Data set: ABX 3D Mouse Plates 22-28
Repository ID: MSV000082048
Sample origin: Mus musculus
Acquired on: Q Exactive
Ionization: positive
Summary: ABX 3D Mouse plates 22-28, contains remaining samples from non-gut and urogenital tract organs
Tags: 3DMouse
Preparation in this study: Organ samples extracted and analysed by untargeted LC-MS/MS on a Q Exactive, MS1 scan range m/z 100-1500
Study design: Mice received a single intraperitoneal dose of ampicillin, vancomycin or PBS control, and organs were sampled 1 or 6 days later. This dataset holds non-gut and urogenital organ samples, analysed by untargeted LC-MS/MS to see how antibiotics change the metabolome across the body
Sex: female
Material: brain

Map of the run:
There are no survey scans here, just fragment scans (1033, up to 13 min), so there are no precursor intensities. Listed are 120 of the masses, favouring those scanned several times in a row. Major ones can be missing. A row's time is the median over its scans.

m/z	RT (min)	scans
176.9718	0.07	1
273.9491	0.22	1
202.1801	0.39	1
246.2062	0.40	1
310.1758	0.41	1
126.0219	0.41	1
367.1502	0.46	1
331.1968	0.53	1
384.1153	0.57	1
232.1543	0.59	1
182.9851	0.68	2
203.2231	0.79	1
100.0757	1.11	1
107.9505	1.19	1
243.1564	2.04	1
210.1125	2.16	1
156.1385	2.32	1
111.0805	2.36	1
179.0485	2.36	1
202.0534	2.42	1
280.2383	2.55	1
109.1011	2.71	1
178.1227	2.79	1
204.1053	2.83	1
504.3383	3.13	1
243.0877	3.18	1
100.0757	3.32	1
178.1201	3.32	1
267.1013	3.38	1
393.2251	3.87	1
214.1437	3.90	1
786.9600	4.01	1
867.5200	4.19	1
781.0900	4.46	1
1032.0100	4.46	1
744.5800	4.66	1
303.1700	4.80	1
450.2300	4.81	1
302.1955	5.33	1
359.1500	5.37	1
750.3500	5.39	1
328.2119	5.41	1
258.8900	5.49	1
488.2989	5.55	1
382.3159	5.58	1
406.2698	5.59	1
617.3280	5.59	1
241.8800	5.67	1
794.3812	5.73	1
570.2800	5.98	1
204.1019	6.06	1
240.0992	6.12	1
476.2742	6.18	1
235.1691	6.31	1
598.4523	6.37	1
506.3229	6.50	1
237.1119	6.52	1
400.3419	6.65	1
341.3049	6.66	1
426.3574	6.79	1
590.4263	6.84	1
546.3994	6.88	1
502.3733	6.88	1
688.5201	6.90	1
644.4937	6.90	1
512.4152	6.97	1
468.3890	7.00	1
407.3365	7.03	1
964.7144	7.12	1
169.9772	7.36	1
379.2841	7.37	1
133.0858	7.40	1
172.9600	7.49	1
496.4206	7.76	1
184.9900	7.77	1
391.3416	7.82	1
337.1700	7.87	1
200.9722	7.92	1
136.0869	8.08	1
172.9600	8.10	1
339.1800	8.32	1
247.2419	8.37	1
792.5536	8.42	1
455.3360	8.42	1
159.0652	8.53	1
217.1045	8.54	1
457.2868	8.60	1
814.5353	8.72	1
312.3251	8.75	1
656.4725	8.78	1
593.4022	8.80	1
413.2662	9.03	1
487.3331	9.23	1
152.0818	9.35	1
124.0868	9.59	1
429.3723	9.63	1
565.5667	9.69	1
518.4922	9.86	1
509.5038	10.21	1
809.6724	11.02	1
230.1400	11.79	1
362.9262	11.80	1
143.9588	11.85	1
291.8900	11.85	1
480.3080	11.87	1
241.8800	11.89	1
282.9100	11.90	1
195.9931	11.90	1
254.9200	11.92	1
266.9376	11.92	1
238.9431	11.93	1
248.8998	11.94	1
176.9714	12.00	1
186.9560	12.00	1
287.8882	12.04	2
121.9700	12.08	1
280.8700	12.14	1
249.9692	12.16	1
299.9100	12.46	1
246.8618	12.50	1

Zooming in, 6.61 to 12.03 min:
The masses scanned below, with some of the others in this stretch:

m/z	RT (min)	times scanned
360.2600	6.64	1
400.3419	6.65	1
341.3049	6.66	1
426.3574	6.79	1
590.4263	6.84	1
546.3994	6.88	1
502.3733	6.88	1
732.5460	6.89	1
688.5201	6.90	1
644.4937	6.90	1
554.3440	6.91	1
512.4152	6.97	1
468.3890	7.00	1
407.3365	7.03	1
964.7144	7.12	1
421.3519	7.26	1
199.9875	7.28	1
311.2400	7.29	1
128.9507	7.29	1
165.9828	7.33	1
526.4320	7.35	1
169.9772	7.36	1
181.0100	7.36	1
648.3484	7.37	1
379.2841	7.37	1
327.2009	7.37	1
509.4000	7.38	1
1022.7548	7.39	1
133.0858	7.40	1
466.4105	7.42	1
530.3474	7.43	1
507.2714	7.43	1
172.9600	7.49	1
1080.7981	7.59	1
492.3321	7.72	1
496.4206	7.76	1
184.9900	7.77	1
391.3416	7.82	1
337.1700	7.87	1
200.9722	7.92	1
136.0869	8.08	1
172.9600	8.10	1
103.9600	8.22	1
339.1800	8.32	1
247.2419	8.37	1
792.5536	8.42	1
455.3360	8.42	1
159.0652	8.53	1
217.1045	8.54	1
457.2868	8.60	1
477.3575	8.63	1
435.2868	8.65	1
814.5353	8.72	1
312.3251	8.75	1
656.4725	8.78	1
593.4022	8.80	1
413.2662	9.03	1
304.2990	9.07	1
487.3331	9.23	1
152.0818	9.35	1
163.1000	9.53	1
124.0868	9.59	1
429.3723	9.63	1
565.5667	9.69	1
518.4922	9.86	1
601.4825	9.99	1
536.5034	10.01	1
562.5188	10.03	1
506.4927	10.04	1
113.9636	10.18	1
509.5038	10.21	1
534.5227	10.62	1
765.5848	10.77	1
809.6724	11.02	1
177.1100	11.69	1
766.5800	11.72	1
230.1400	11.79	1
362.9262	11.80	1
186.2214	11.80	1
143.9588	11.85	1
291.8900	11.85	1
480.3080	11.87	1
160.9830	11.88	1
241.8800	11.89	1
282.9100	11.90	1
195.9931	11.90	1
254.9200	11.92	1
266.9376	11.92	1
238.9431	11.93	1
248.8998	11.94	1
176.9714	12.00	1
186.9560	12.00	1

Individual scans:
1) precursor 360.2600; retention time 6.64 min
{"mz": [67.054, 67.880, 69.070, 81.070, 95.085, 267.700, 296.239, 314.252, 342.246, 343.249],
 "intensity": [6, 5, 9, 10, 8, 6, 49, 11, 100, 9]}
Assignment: Fragments with one fitting formula: 95.085 C7H11+, 81.070 C6H9+, 69.070 C5H9+, 67.054 C5H7+.

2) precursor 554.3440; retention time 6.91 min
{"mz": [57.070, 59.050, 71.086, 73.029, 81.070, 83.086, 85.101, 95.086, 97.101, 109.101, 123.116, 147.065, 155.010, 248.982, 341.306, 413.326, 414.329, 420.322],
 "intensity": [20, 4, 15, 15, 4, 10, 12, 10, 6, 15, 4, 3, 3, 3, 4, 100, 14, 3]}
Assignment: Composition C26H53NO9P+; not identified further. Class: Glycerophospholipids.
Fragment ions:
413.326 C24H45O5+ (loss of C2H8NO4P)
341.306 C21H41O3+
123.116 C9H15+
109.101 C8H13+
97.101 C7H13+
95.086 C7H11+
85.101 C6H13+
83.086 C6H11+
73.029 C3H5O2+
71.086 C5H11+
57.070 C4H9+

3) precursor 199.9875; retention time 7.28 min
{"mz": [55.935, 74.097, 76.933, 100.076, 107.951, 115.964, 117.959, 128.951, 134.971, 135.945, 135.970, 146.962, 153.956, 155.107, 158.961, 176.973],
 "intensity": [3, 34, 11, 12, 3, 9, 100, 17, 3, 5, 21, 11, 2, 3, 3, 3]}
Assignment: Reads as inorganic or metal-containing ion.

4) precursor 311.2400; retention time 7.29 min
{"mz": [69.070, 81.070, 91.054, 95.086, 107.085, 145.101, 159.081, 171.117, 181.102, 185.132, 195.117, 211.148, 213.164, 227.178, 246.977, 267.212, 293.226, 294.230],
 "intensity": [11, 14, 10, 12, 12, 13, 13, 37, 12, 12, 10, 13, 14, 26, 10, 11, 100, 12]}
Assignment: Fragments with one fitting formula: 107.085 C8H11+, 95.086 C7H11+, 91.054 C7H7+, 81.070 C6H9+, 69.070 C5H9+.

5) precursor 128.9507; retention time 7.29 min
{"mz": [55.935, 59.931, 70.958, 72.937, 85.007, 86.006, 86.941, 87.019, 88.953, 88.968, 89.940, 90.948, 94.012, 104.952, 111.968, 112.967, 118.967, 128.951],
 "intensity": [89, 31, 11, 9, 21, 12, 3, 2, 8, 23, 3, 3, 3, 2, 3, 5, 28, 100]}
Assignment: Reads as inorganic or metal-containing ion.

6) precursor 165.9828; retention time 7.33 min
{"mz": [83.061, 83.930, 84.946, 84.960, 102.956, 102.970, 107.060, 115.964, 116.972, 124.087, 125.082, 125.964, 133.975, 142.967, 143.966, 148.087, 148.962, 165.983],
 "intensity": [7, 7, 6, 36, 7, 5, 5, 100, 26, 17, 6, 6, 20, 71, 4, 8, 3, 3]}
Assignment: Reads as inorganic or metal-containing ion.

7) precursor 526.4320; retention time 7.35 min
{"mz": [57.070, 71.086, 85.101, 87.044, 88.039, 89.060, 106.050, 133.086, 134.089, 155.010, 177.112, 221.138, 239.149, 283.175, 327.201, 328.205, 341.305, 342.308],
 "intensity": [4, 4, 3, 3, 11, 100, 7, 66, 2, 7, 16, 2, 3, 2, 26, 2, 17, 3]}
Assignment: Ion C27H60NO8+, likely [M+NH4]+ of C27H56O8; structure open.
Candidates for C27H56O8 [M+NH4]+, with the chance of each:
CCCCCCCCCCCCCOCCOCCOCCOCCOCCOCCOCCO, p=0.22
CCCCCCCCCCCC(C)OCCOCCOCCOCCOCCOCCOCCO (in silico), p=0.06
CC(C)CCCCCCCCCCOCCOCCOCCOCCOCCOCCOCCO, p=0.04
not listed, p=0.68
Fragment ions:
327.201 C14H31O8+ (loss of C13H29N)
71.086 C5H11+
57.070 C4H9+

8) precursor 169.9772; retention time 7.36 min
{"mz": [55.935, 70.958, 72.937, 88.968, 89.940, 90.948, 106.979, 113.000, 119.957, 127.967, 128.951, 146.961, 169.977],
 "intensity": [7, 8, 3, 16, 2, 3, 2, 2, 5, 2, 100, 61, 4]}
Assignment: Reads as inorganic or metal-containing ion.

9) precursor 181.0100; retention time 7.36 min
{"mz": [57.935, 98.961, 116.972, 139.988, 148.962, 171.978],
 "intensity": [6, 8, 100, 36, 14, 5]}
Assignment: Reads as inorganic or metal-containing ion.

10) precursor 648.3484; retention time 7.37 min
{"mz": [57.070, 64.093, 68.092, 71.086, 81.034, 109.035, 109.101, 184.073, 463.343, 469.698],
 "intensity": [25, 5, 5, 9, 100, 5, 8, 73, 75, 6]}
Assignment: A weak lead: PS 25:3;O, C31H54NO11P, [M+H]+.
Fragment ions:
463.343 C28H47O5+ (loss of C3H8NO6P)
184.073 C5H15NO4P+
109.101 C8H13+
81.034 C5H5O+
71.086 C5H11+
57.070 C4H9+

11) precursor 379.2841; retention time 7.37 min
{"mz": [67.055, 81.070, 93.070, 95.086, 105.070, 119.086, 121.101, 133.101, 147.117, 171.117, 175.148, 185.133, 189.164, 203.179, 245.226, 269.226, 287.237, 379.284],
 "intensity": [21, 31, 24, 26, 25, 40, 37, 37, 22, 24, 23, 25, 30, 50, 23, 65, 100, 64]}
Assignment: Ion C23H39O4+, likely [M+H]+ of C23H38O4; structure open. Class: Glycerolipids.
Fragment ions:
379.284 C23H39O4+ precursor
287.237 C20H31O+ (loss of C3H8O3)
269.226 C20H29+
245.226 C18H29+ (loss of C5H10O4)
203.179 C15H23+ (loss of C8H16O4)
189.164 C14H21+ (loss of C9H18O4)
185.133 C14H17+
175.148 C13H19+
171.117 C13H15+
147.117 C11H15+
133.101 C10H13+
121.101 C9H13+
119.086 C9H11+
105.070 C8H9+
95.086 C7H11+
93.070 C7H9+
81.070 C6H9+
67.055 C5H7+

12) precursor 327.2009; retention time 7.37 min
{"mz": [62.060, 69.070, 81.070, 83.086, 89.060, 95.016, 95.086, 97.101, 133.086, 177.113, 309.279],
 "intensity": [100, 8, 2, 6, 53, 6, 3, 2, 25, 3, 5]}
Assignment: Composition C14H31O8+; not identified further. Some main peaks are unassigned, so the spectrum may be mixed.

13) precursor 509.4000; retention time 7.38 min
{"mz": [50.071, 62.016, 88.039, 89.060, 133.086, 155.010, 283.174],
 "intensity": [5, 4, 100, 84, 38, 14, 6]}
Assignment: Fragments with one fitting formula: 133.086 C6H13O3+, 89.060 C4H9O2+, 88.039 C3H6NO2+. Possible markers: 133.086 (polyethylene glycol unit), 89.060 (polyethylene glycol unit).

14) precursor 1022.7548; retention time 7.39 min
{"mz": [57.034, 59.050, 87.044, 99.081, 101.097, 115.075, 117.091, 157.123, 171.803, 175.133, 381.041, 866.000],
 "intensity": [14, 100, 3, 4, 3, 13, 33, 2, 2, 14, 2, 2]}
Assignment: Tentatively CC(O)COC(C)COC(C)COC(C)COC(C)COC(C)COC(C)COC(C)COC(C)COC(C)COC(C)COC(C)COC(C)COC(C)COC(C)COC(C)COC(C)CO (C51H104O18, [M+NH4]+).
Candidates for C51H104O18 [M+NH4]+, with the chance of each:
CC(O)COC(C)COC(C)COC(C)COC(C)COC(C)COC(C)COC(C)COC(C)COC(C)COC(C)COC(C)COC(C)COC(C)COC(C)COC(C)COC(C)CO, p=0.68
not listed, p=0.32
Fragment ions:
175.133 C9H19O3+
117.091 C6H13O2+
115.075 C6H11O2+
59.050 C3H7O+
57.034 C3H5O+

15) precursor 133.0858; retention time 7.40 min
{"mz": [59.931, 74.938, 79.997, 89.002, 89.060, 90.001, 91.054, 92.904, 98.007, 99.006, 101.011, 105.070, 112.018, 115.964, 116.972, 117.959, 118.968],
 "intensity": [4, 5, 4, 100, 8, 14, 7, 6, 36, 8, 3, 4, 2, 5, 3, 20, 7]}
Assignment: Composition C6H13O3+; not identified further. Possibly formed in the source. Some main peaks are unassigned, so the spectrum may be mixed.

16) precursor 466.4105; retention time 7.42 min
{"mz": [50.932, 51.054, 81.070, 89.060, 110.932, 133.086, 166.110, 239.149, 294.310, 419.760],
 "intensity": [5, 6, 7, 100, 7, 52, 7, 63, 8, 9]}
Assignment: Ion C25H56NO6+, likely [M+NH4]+ of C25H52O6; structure open.
Candidates for C25H52O6 [M+NH4]+, with the chance of each:
CCCCCCCCCCCCCCCOCCOCCOCCOCCOCCO, p=0.29
CCCCCCCCCCCCCC(C)OCCOCCOCCOCCOCCO (in silico), p=0.06
not listed, p=0.65
Fragment ions:
239.149 C10H23O6+
81.070 C6H9+

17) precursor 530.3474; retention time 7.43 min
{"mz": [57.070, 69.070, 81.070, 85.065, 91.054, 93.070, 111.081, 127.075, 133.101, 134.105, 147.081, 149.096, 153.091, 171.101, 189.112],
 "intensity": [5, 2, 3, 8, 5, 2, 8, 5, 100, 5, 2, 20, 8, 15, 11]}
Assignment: Ion C31H48NO6+, likely [M+NH4]+ of C31H44O6; structure open. Class: Benzene and substituted derivatives.
Fragment ions:
189.112 C9H17O4+
171.101 C9H15O3+
153.091 C9H13O2+
149.096 C10H13O+
133.101 C10H13+
127.075 C7H11O2+
111.081 C7H11O+
91.054 C7H7+
85.065 C5H9O+
57.070 C4H9+

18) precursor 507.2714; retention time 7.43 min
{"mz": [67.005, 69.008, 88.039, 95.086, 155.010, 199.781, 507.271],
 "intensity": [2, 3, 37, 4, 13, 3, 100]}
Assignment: Composition C29H40NaO6+; not identified further. This ion alone may not settle the call.

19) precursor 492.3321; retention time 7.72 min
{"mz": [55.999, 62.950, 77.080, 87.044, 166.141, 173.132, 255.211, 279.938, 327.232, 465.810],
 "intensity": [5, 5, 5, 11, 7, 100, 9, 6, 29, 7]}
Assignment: Ion C28H46NO6+, likely [M+NH4]+ of C28H42O6; structure open. Class: Prenol lipids.
Candidates for C28H42O6 [M+NH4]+, with the chance of each:
CC(=O)OCCOCCOCCOC(=O)C1(C)CCCC2(C)c3ccc(C(C)C)cc3CCC12 (in silico), p=0.21
not listed, p=0.79
Fragment ions:
327.232 C22H31O2+ (loss of C6H15NO4)
255.211 C19H27+
173.132 C13H17+
87.044 C4H7O2+

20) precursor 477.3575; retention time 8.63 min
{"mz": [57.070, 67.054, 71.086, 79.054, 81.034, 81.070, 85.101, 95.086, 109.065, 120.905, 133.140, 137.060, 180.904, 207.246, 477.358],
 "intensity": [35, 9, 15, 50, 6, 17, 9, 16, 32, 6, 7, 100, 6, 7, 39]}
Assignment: Level 4: C29H49O5+.
Fragment ions:
477.358 C29H49O5+ precursor
137.060 C8H9O2+
109.065 C7H9O+
95.086 C7H11+
85.101 C6H13+
81.070 C6H9+
81.034 C5H5O+
79.054 C6H7+
71.086 C5H11+
67.054 C5H7+
57.070 C4H9+

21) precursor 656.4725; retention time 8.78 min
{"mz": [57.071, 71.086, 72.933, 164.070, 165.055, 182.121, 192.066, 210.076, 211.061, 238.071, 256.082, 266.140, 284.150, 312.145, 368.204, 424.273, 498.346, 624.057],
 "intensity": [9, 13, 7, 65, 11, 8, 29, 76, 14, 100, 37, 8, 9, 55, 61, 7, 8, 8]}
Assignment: Fragments with one fitting formula: 71.086 C5H11+, 57.071 C4H9+.

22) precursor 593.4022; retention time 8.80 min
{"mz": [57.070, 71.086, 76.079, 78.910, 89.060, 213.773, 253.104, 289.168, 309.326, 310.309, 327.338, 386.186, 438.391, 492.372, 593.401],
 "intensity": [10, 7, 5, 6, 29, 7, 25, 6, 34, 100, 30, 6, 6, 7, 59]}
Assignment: Fragments with one fitting formula: 89.060 C4H9O2+, 71.086 C5H11+, 57.070 C4H9+. Possible markers: 89.060 (polyethylene glycol unit).

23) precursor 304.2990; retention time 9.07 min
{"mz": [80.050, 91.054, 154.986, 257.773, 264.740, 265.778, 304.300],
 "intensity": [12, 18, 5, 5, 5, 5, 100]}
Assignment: Best ion formula, uncertain: C21H38N+.
Fragment ions:
304.300 C21H38N+ precursor
91.054 C7H7+
80.050 C5H6N+

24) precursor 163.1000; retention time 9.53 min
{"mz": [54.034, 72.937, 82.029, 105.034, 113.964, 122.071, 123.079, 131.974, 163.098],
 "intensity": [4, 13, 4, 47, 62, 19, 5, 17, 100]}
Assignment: Fragments with one fitting formula: 54.034 C3H4N+.

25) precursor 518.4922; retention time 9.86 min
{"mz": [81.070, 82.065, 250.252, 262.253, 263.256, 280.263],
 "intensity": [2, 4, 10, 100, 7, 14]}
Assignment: Composition C34H64NO2+; not identified further. Class: Sphingolipids.
Fragment ions:
280.263 C18H34NO+
262.253 C18H32N+
250.252 C17H32N+

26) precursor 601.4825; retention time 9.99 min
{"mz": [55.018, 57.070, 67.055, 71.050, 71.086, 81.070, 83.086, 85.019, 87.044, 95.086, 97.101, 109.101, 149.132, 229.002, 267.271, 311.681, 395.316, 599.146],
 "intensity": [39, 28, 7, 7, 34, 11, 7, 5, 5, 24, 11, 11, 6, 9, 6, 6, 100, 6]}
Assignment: Best ion formula, uncertain: C38H65O5+.
Fragment ions:
395.316 C24H43O4+
149.132 C11H17+
109.101 C8H13+
97.101 C7H13+
95.086 C7H11+
87.044 C4H7O2+
83.086 C6H11+
81.070 C6H9+
71.086 C5H11+
71.050 C4H7O+
67.055 C5H7+
57.070 C4H9+
55.018 C3H3O+

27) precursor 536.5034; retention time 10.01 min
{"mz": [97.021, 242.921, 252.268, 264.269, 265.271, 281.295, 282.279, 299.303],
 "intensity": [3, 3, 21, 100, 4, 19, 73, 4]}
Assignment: Fragments are those of a ceramide. Mass fits Cer 18:1;O2/16:1, C34H65NO3, as [M+H]+.
Fragment ions:
282.279 C18H36NO+
264.269 C18H34N+
252.268 C17H34N+

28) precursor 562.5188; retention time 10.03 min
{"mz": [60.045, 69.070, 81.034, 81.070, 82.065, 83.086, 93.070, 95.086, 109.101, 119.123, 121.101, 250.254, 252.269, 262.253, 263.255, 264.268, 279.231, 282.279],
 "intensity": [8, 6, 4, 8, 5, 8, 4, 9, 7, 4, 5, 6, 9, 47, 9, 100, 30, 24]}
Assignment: Lipid: Cer 36:3;O2 (C36H67NO3, [M+H]+).
Fragment ions:
282.279 C18H36NO+
279.231 C18H31O2+
264.268 C18H34N+
262.253 C18H32N+
252.269 C17H34N+
250.254 C17H32N+
121.101 C9H13+
109.101 C8H13+
95.086 C7H11+
93.070 C7H9+
83.086 C6H11+
82.065 C5H8N+
81.070 C6H9+
81.034 C5H5O+
69.070 C5H9+
60.045 C2H6NO+

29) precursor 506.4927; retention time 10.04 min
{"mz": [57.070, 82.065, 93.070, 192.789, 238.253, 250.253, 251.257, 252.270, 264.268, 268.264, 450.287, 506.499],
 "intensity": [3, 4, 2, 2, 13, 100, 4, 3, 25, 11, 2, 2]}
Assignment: Ion C33H64NO2+, likely [M+H-H2O]+ of C33H65NO3; structure open. Class: Sphingolipids.
Fragment ions:
506.499 C33H64NO2+ precursor
268.264 C17H34NO+
264.268 C18H34N+
250.253 C17H32N+
238.253 C16H32N+
82.065 C5H8N+

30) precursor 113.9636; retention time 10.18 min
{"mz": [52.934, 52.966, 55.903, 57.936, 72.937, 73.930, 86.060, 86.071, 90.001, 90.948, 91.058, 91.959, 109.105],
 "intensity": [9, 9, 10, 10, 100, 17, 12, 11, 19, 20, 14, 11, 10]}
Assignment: Reads as inorganic or metal-containing ion.

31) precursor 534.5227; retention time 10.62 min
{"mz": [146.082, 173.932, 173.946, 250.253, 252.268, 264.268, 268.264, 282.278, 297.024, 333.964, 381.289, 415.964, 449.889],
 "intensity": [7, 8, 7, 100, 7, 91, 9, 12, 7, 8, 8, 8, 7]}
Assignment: Lipid: Cer 35:1;O2 (C35H69NO3, [M+H-H2O]+).
Fragment ions:
282.278 C18H36NO+
268.264 C17H34NO+
264.268 C18H34N+
252.268 C17H34N+
250.253 C17H32N+

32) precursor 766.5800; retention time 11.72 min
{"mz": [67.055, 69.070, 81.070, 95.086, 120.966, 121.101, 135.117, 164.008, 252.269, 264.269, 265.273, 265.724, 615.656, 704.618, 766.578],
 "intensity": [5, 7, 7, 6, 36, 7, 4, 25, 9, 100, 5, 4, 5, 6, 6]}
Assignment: Fragments with one fitting formula: 121.101 C9H13+, 95.086 C7H11+, 81.070 C6H9+, 69.070 C5H9+.

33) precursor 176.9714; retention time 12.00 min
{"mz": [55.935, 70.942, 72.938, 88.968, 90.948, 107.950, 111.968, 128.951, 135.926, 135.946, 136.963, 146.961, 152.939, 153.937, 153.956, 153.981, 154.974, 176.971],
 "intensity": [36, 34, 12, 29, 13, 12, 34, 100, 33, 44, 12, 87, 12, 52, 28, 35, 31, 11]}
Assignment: Reads as inorganic or metal-containing ion.

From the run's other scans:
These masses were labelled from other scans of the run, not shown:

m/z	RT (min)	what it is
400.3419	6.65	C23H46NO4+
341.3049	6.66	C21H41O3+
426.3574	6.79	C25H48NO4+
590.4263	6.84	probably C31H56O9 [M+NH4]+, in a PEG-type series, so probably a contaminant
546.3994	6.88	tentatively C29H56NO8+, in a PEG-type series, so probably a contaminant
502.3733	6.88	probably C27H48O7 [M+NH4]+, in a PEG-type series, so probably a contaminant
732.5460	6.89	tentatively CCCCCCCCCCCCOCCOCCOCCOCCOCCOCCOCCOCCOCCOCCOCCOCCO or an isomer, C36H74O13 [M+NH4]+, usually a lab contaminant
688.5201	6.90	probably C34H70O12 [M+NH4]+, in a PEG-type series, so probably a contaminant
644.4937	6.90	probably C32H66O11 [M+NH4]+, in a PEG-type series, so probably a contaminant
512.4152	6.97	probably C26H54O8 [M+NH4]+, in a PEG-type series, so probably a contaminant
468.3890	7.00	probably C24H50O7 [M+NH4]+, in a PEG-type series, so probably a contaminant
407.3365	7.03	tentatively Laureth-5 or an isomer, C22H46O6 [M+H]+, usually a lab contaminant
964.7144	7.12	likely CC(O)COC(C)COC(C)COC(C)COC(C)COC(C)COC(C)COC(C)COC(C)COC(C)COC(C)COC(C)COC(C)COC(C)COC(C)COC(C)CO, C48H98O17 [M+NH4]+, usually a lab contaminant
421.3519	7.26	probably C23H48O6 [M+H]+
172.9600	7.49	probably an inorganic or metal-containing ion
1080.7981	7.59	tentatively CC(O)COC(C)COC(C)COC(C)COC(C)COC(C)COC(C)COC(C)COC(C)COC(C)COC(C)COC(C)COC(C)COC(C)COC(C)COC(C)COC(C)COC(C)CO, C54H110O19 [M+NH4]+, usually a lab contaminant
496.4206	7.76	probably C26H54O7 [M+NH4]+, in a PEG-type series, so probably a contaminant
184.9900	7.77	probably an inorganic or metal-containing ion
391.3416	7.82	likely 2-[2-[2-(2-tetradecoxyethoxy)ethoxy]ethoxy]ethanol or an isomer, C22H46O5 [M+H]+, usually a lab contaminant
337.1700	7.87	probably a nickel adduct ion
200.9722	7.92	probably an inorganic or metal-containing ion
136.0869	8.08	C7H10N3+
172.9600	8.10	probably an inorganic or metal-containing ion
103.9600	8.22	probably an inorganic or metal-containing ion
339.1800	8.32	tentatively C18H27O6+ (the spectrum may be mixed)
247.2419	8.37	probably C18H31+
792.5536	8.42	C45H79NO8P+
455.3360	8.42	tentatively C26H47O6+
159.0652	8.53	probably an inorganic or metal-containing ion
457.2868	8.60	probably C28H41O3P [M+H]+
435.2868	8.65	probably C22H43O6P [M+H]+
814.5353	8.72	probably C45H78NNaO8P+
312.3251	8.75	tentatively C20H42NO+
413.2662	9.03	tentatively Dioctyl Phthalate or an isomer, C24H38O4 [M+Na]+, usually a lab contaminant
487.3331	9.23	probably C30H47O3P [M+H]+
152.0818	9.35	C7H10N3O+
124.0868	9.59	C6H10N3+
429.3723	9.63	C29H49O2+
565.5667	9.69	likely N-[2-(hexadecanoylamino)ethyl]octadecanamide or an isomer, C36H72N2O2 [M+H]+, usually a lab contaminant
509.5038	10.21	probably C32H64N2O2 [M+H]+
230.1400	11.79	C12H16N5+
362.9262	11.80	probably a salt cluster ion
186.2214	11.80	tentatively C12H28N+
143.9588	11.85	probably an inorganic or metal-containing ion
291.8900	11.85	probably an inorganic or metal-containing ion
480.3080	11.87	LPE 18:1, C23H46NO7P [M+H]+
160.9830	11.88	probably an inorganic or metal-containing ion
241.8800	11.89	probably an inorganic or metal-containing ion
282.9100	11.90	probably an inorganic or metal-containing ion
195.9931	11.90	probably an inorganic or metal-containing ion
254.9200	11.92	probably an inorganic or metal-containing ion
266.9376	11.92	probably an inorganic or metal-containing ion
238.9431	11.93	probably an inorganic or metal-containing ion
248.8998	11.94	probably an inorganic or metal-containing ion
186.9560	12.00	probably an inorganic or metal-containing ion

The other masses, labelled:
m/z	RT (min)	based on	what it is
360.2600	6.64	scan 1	unknown
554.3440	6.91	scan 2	C26H53NO9P+
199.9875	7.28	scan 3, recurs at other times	probably an inorganic or metal-containing ion (perhaps background, or a peak's tail)
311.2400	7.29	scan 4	unknown
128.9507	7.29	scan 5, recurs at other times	probably an inorganic or metal-containing ion (perhaps background, or a peak's tail)
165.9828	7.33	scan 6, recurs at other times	probably an inorganic or metal-containing ion (perhaps background, or a peak's tail)
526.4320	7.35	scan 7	probably C27H56O8 [M+NH4]+, in a PEG-type series, so probably a contaminant
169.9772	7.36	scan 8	probably an inorganic or metal-containing ion
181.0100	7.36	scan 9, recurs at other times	probably an inorganic or metal-containing ion (perhaps background, or a peak's tail)
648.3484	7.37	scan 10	tentatively PS 25:3;O, C31H54NO11P [M+H]+
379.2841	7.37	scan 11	probably C23H38O4 [M+H]+
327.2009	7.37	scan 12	probably C14H31O8+ (the spectrum may be mixed)
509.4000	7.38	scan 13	unknown
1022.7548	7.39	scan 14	tentatively CC(O)COC(C)COC(C)COC(C)COC(C)COC(C)COC(C)COC(C)COC(C)COC(C)COC(C)COC(C)COC(C)COC(C)COC(C)COC(C)COC(C)CO, C51H104O18 [M+NH4]+, usually a lab contaminant
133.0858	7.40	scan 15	probably C6H13O3+ (the spectrum may be mixed)
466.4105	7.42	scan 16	probably C25H52O6 [M+NH4]+
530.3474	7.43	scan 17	probably C31H44O6 [M+NH4]+
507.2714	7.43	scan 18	probably C29H40NaO6+
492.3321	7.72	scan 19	probably C28H42O6 [M+NH4]+
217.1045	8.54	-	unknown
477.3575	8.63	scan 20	C29H49O5+
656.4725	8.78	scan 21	unknown
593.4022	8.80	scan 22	unknown
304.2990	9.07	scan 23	tentatively C21H38N+
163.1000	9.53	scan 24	unknown
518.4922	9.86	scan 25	C34H64NO2+
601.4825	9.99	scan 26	tentatively C38H65O5+
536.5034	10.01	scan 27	Cer 18:1;O2/16:1, C34H65NO3 [M+H]+
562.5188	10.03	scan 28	Cer 36:3;O2, C36H67NO3 [M+H]+
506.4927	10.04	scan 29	probably C33H65NO3 [M+H-H2O]+
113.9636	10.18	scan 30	probably an inorganic or metal-containing ion
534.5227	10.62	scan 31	Cer 35:1;O2, C35H69NO3 [M+H-H2O]+
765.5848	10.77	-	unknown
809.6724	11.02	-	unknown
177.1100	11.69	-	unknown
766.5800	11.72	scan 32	unknown
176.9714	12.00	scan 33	probably an inorganic or metal-containing ion